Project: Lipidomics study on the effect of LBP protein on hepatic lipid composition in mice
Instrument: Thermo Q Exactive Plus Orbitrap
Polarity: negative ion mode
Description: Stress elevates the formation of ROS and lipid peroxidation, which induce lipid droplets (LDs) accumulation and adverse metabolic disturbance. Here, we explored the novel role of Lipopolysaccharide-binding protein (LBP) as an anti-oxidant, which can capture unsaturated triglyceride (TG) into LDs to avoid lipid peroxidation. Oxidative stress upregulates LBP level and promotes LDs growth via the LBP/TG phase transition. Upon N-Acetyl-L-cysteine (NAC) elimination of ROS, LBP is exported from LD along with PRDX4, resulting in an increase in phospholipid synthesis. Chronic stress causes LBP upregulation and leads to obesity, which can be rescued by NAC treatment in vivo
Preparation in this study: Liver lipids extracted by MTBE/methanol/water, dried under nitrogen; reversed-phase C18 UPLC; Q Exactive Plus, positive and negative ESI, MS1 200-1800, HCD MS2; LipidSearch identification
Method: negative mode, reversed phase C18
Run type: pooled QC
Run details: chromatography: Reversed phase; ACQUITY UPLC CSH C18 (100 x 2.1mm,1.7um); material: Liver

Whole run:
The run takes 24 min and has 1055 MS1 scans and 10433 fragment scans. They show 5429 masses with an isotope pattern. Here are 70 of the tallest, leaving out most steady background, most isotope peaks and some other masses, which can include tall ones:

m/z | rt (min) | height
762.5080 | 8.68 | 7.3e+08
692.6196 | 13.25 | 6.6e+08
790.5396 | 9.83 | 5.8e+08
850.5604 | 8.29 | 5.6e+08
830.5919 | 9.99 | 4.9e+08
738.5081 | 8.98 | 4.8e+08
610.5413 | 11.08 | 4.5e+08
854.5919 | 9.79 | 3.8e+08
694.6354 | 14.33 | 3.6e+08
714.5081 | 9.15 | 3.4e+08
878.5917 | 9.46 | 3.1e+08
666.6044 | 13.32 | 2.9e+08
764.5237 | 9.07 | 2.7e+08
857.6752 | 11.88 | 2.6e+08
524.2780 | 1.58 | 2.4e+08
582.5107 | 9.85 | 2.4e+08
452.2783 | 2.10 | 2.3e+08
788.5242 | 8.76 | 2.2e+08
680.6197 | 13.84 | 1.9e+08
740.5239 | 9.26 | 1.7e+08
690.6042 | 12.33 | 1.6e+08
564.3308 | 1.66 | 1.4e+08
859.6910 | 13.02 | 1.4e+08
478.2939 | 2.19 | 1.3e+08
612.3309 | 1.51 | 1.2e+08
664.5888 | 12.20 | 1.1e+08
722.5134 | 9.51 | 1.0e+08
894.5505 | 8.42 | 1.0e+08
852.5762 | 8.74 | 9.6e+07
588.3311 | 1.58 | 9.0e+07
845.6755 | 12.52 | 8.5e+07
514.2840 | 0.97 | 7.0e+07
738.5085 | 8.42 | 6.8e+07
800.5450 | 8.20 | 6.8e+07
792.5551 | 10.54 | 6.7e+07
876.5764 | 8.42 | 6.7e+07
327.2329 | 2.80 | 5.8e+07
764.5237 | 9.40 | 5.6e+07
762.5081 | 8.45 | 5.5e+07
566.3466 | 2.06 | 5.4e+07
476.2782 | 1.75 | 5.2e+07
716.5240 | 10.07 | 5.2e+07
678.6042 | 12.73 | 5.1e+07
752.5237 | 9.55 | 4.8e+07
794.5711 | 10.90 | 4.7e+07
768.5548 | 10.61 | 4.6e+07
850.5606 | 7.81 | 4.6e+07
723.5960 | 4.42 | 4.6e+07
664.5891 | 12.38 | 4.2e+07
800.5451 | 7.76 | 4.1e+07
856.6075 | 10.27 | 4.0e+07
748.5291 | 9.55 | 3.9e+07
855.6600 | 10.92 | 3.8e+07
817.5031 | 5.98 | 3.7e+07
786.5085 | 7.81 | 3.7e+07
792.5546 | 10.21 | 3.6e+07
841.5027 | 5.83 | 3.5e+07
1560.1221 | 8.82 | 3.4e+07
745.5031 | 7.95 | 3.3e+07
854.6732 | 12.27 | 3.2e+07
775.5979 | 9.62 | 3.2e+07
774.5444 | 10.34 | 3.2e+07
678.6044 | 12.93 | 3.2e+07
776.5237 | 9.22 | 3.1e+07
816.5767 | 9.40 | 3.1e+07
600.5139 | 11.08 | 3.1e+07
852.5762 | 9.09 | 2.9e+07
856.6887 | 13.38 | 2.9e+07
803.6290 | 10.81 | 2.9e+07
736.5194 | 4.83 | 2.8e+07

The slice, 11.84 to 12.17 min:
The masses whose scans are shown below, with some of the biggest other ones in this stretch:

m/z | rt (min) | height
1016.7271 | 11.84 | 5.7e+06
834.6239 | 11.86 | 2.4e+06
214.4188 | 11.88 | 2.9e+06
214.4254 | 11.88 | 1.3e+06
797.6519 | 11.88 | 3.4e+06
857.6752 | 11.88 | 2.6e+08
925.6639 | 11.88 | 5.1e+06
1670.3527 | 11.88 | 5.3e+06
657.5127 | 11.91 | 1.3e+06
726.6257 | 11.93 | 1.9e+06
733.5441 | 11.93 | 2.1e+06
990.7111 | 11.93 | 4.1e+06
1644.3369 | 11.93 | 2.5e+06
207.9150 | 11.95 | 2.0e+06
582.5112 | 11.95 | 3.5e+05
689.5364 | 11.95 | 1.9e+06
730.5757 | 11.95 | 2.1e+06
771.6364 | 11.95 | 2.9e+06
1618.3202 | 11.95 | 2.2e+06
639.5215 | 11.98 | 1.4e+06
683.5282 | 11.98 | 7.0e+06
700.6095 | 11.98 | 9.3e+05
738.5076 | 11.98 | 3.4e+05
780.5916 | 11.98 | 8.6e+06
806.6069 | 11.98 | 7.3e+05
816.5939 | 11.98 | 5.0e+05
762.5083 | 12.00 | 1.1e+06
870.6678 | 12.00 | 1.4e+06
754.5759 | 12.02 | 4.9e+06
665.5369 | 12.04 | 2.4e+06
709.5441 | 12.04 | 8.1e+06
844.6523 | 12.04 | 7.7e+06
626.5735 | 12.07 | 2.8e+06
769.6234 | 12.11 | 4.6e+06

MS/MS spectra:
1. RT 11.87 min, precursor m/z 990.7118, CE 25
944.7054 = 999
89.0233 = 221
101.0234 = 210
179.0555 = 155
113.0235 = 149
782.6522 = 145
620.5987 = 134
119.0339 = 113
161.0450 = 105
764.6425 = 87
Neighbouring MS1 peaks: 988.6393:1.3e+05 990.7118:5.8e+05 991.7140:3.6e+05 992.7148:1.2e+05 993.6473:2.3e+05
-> Ion formula C53H100NO15-; adduct and structure open. Estimated probability 0.97.
Peak formulas, by exact mass:
  101.0234 = C4H5O3-
  113.0235 = C5H5O3-
  119.0339 = C4H7O4-
  161.0450 = C6H9O5-
  179.0555 = C6H11O6-
  620.5987 = C40H78NO3-
  764.6425 = C46H86NO7-
  782.6522 = C46H88NO8-
  944.7054 = C52H98NO13- (CH2O2 lost)

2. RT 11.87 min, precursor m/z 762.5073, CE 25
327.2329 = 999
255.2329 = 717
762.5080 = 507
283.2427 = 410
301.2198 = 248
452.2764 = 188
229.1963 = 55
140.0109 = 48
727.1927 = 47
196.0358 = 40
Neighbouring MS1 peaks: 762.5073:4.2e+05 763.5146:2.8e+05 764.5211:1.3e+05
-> [M-H]- of PE 16:0_22:6, C43H74NO8P (rule-based lipid annotation).
Peak formulas, by exact mass:
  140.0109 = C2H7NO4P-
  229.1963 = C17H25-
  255.2329 = C16H31O2-
  283.2427 = C21H31-
  327.2329 = C22H31O2-
  762.5080 = C43H73NO8P- precursor

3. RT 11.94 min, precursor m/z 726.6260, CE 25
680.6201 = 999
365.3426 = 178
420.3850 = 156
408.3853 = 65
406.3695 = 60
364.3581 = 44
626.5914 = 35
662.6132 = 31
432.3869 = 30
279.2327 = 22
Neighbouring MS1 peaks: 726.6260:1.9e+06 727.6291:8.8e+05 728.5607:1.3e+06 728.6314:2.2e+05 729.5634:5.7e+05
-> Ion formula C43H84NO7-; adduct and structure open. Estimated probability 1.00. Likely class: Sphingolipids.
Peak formulas, by exact mass:
  364.3581 = C24H46NO-
  365.3426 = C24H45O2-
  406.3695 = C26H48NO2-
  408.3853 = C26H50NO2-
  420.3850 = C27H50NO2-
  680.6201 = C42H82NO5- (CH2O2 lost)

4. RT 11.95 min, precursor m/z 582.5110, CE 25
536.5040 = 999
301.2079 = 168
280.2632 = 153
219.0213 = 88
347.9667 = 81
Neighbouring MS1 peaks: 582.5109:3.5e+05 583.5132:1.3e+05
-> Ion formula C35H68NO5-; adduct and structure open. Estimated probability 1.00.
Peak formulas, by exact mass:
  536.5040 = C34H66NO3- (CH2O2 lost)

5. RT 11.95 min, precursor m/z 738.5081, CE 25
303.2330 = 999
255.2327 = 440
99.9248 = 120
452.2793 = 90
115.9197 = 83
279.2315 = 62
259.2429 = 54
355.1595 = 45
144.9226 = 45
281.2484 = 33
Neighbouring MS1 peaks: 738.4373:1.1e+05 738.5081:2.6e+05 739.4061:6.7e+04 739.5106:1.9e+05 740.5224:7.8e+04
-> Lipid: PE 16:0_20:4 (C41H74NO8P, [M-H]-).
Peak formulas, by exact mass:
  255.2327 = C16H31O2-
  259.2429 = C19H31-
  303.2330 = C20H31O2-

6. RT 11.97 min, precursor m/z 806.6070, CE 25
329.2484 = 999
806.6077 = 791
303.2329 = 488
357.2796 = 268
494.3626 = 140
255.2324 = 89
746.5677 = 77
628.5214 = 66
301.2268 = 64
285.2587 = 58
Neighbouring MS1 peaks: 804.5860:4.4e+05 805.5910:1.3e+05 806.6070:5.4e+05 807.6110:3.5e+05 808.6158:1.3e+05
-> Ion C47H85NO7P-, likely [M-H]- of C47H86NO7P; structure open. Estimated probability 0.94.
Peak formulas, by exact mass:
  255.2324 = C16H31O2-
  285.2587 = C21H33-
  303.2329 = C20H31O2-
  329.2484 = C22H33O2-
  357.2796 = C24H37O2-
  494.3626 = C25H53NO6P-
  806.6077 = C47H85NO7P- precursor

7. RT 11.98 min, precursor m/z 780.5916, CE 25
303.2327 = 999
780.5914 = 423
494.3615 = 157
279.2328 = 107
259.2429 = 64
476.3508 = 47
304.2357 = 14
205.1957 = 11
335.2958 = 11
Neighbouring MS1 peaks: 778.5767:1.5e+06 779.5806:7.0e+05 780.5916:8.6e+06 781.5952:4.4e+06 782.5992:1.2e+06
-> Ion formula C45H83NO7P-; adduct and structure open. Estimated probability 1.00.
Peak formulas, by exact mass:
  259.2429 = C19H31-
  279.2328 = C18H31O2-
  303.2327 = C20H31O2-
  476.3508 = C25H51NO5P-
  494.3615 = C25H53NO6P-
  780.5914 = C45H83NO7P- precursor

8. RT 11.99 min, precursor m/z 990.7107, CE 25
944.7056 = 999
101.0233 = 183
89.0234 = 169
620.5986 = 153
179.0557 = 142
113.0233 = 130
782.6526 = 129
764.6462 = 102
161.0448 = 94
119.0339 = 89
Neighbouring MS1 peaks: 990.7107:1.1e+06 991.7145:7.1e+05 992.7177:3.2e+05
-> Ion formula C53H100NO15-; adduct and structure open. Estimated probability 0.97.
Peak formulas, by exact mass:
  89.0234 = C3H5O3-
  101.0233 = C4H5O3-
  113.0233 = C5H5O3-
  119.0339 = C4H7O4-
  161.0448 = C6H9O5-
  179.0557 = C6H11O6-
  620.5986 = C40H78NO3-
  782.6526 = C46H88NO8-
  944.7056 = C52H98NO13- (CH2O2 lost)

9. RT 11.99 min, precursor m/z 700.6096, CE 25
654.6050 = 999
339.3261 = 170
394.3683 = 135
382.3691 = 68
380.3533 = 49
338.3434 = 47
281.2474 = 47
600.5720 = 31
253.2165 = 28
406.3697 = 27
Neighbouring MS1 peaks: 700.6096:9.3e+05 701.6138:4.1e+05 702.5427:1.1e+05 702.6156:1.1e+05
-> Ion formula C41H82NO7-; adduct and structure open. Estimated probability 1.00.
Peak formulas, by exact mass:
  281.2474 = C18H33O2-
  338.3434 = C22H44NO-
  339.3261 = C22H43O2-
  380.3533 = C24H46NO2-
  382.3691 = C24H48NO2-
  394.3683 = C25H48NO2-
  654.6050 = C40H80NO5- (CH2O2 lost)

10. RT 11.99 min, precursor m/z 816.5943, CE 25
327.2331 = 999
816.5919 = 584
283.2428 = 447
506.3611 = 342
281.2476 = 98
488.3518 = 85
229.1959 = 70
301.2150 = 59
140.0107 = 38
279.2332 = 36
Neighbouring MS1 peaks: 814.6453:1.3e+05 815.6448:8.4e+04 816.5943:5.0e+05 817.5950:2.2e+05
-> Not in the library, but it fragments like PE O-40:7 offset by +42.0470 = +C3H6. Likely C48H84NO7P, observed as [M-H]-. Reads as C3H6 more (longer chain). The scaffold is a hypothesis.
Peak formulas, by exact mass:
  229.1959 = C17H25-
  283.2428 = C21H31-
  327.2331 = C22H31O2-
  488.3518 = C26H51NO5P-
  506.3611 = C26H53NO6P-
  816.5919 = C48H83NO7P- precursor

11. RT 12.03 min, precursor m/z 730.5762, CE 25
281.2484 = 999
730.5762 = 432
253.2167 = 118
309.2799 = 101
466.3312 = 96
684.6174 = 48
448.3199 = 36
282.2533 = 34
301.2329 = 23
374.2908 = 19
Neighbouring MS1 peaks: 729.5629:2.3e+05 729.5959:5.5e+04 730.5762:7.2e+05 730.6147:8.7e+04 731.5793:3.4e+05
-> Ion C41H81NO7P-, likely [M-H]- of C41H82NO7P; structure open. Estimated probability 0.97.
Peak formulas, by exact mass:
  253.2167 = C16H29O2-
  281.2484 = C18H33O2-
  309.2799 = C20H37O2-
  466.3312 = C23H49NO6P-
  730.5762 = C41H81NO7P- precursor

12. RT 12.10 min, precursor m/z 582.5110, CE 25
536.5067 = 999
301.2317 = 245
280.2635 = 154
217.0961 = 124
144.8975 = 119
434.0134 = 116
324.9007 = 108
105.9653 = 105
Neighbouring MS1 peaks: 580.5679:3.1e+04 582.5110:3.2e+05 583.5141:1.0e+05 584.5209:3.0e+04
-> Ion formula C35H68NO5-; adduct and structure open.

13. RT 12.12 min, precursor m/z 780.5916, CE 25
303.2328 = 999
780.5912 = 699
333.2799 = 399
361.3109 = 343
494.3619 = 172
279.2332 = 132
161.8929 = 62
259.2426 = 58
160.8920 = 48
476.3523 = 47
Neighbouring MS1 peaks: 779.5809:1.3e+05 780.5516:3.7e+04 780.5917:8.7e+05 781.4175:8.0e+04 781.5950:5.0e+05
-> Ion C45H83NO7P-, likely [M-H]- of C45H84NO7P; structure open. Estimated probability 1.00.
Peak formulas, by exact mass:
  259.2426 = C19H31-
  279.2332 = C18H31O2-
  303.2328 = C20H31O2-
  333.2799 = C22H37O2-
  361.3109 = C24H41O2-
  494.3619 = C25H53NO6P-
  780.5912 = C45H83NO7P- precursor

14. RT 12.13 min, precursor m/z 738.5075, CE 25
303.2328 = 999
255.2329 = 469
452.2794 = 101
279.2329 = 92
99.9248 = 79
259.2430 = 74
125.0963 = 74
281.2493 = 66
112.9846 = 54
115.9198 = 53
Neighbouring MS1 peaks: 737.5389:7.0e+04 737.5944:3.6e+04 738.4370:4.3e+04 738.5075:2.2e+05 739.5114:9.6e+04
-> Ion C41H73NO8P-, likely [M-H]- of C41H74NO8P; structure open. Estimated probability 0.95.
Peak formulas, by exact mass:
  125.0963 = C8H13O-
  255.2329 = C16H31O2-
  259.2430 = C19H31-
  279.2329 = C18H31O2-
  281.2493 = C18H33O2-
  303.2328 = C20H31O2-

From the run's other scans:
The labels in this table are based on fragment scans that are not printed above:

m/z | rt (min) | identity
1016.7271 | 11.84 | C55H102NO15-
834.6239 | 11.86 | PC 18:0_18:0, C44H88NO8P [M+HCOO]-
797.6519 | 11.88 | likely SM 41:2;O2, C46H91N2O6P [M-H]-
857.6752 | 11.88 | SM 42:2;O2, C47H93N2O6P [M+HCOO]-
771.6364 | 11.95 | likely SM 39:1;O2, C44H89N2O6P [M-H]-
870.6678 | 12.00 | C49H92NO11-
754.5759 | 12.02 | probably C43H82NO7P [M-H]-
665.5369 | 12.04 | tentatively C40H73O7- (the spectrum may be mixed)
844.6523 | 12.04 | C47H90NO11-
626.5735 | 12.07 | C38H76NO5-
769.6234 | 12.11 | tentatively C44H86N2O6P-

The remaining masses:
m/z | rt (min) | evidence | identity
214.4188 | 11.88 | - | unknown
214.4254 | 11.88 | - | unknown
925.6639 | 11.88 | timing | probably [M+HCOO+HCOONa]- of the molecule that gives 857.6752 (SM 42:2;O2)
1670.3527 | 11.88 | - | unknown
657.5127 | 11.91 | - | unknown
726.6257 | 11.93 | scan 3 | C43H84NO7-
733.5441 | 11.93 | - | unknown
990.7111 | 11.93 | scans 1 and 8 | C53H100NO15-
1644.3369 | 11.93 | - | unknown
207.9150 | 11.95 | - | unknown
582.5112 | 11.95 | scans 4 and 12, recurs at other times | C35H68NO5- (perhaps background, or a peak's tail)
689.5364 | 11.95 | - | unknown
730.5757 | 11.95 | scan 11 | probably C41H82NO7P [M-H]-
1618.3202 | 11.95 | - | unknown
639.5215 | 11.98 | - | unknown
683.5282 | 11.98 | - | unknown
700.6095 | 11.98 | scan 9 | C41H82NO7-
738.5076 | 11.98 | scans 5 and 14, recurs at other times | PE 16:0_20:4, C41H74NO8P [M-H]- (perhaps background, or a peak's tail)
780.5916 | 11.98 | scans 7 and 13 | probably C45H84NO7P [M-H]-
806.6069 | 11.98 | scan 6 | probably C47H86NO7P [M-H]-
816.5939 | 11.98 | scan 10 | probably C48H84NO7P [M-H]-
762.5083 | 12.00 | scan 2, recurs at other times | PE 16:0_22:6, C43H74NO8P [M-H]- (perhaps background, or a peak's tail)
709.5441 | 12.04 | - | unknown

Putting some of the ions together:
- At 11.88 min, 2 masses probably come from one molecule, SM 42:2;O2 (C47H93N2O6P): 857.6752 [M+HCOO]- and 925.6639 [M+HCOO+HCOONa]-.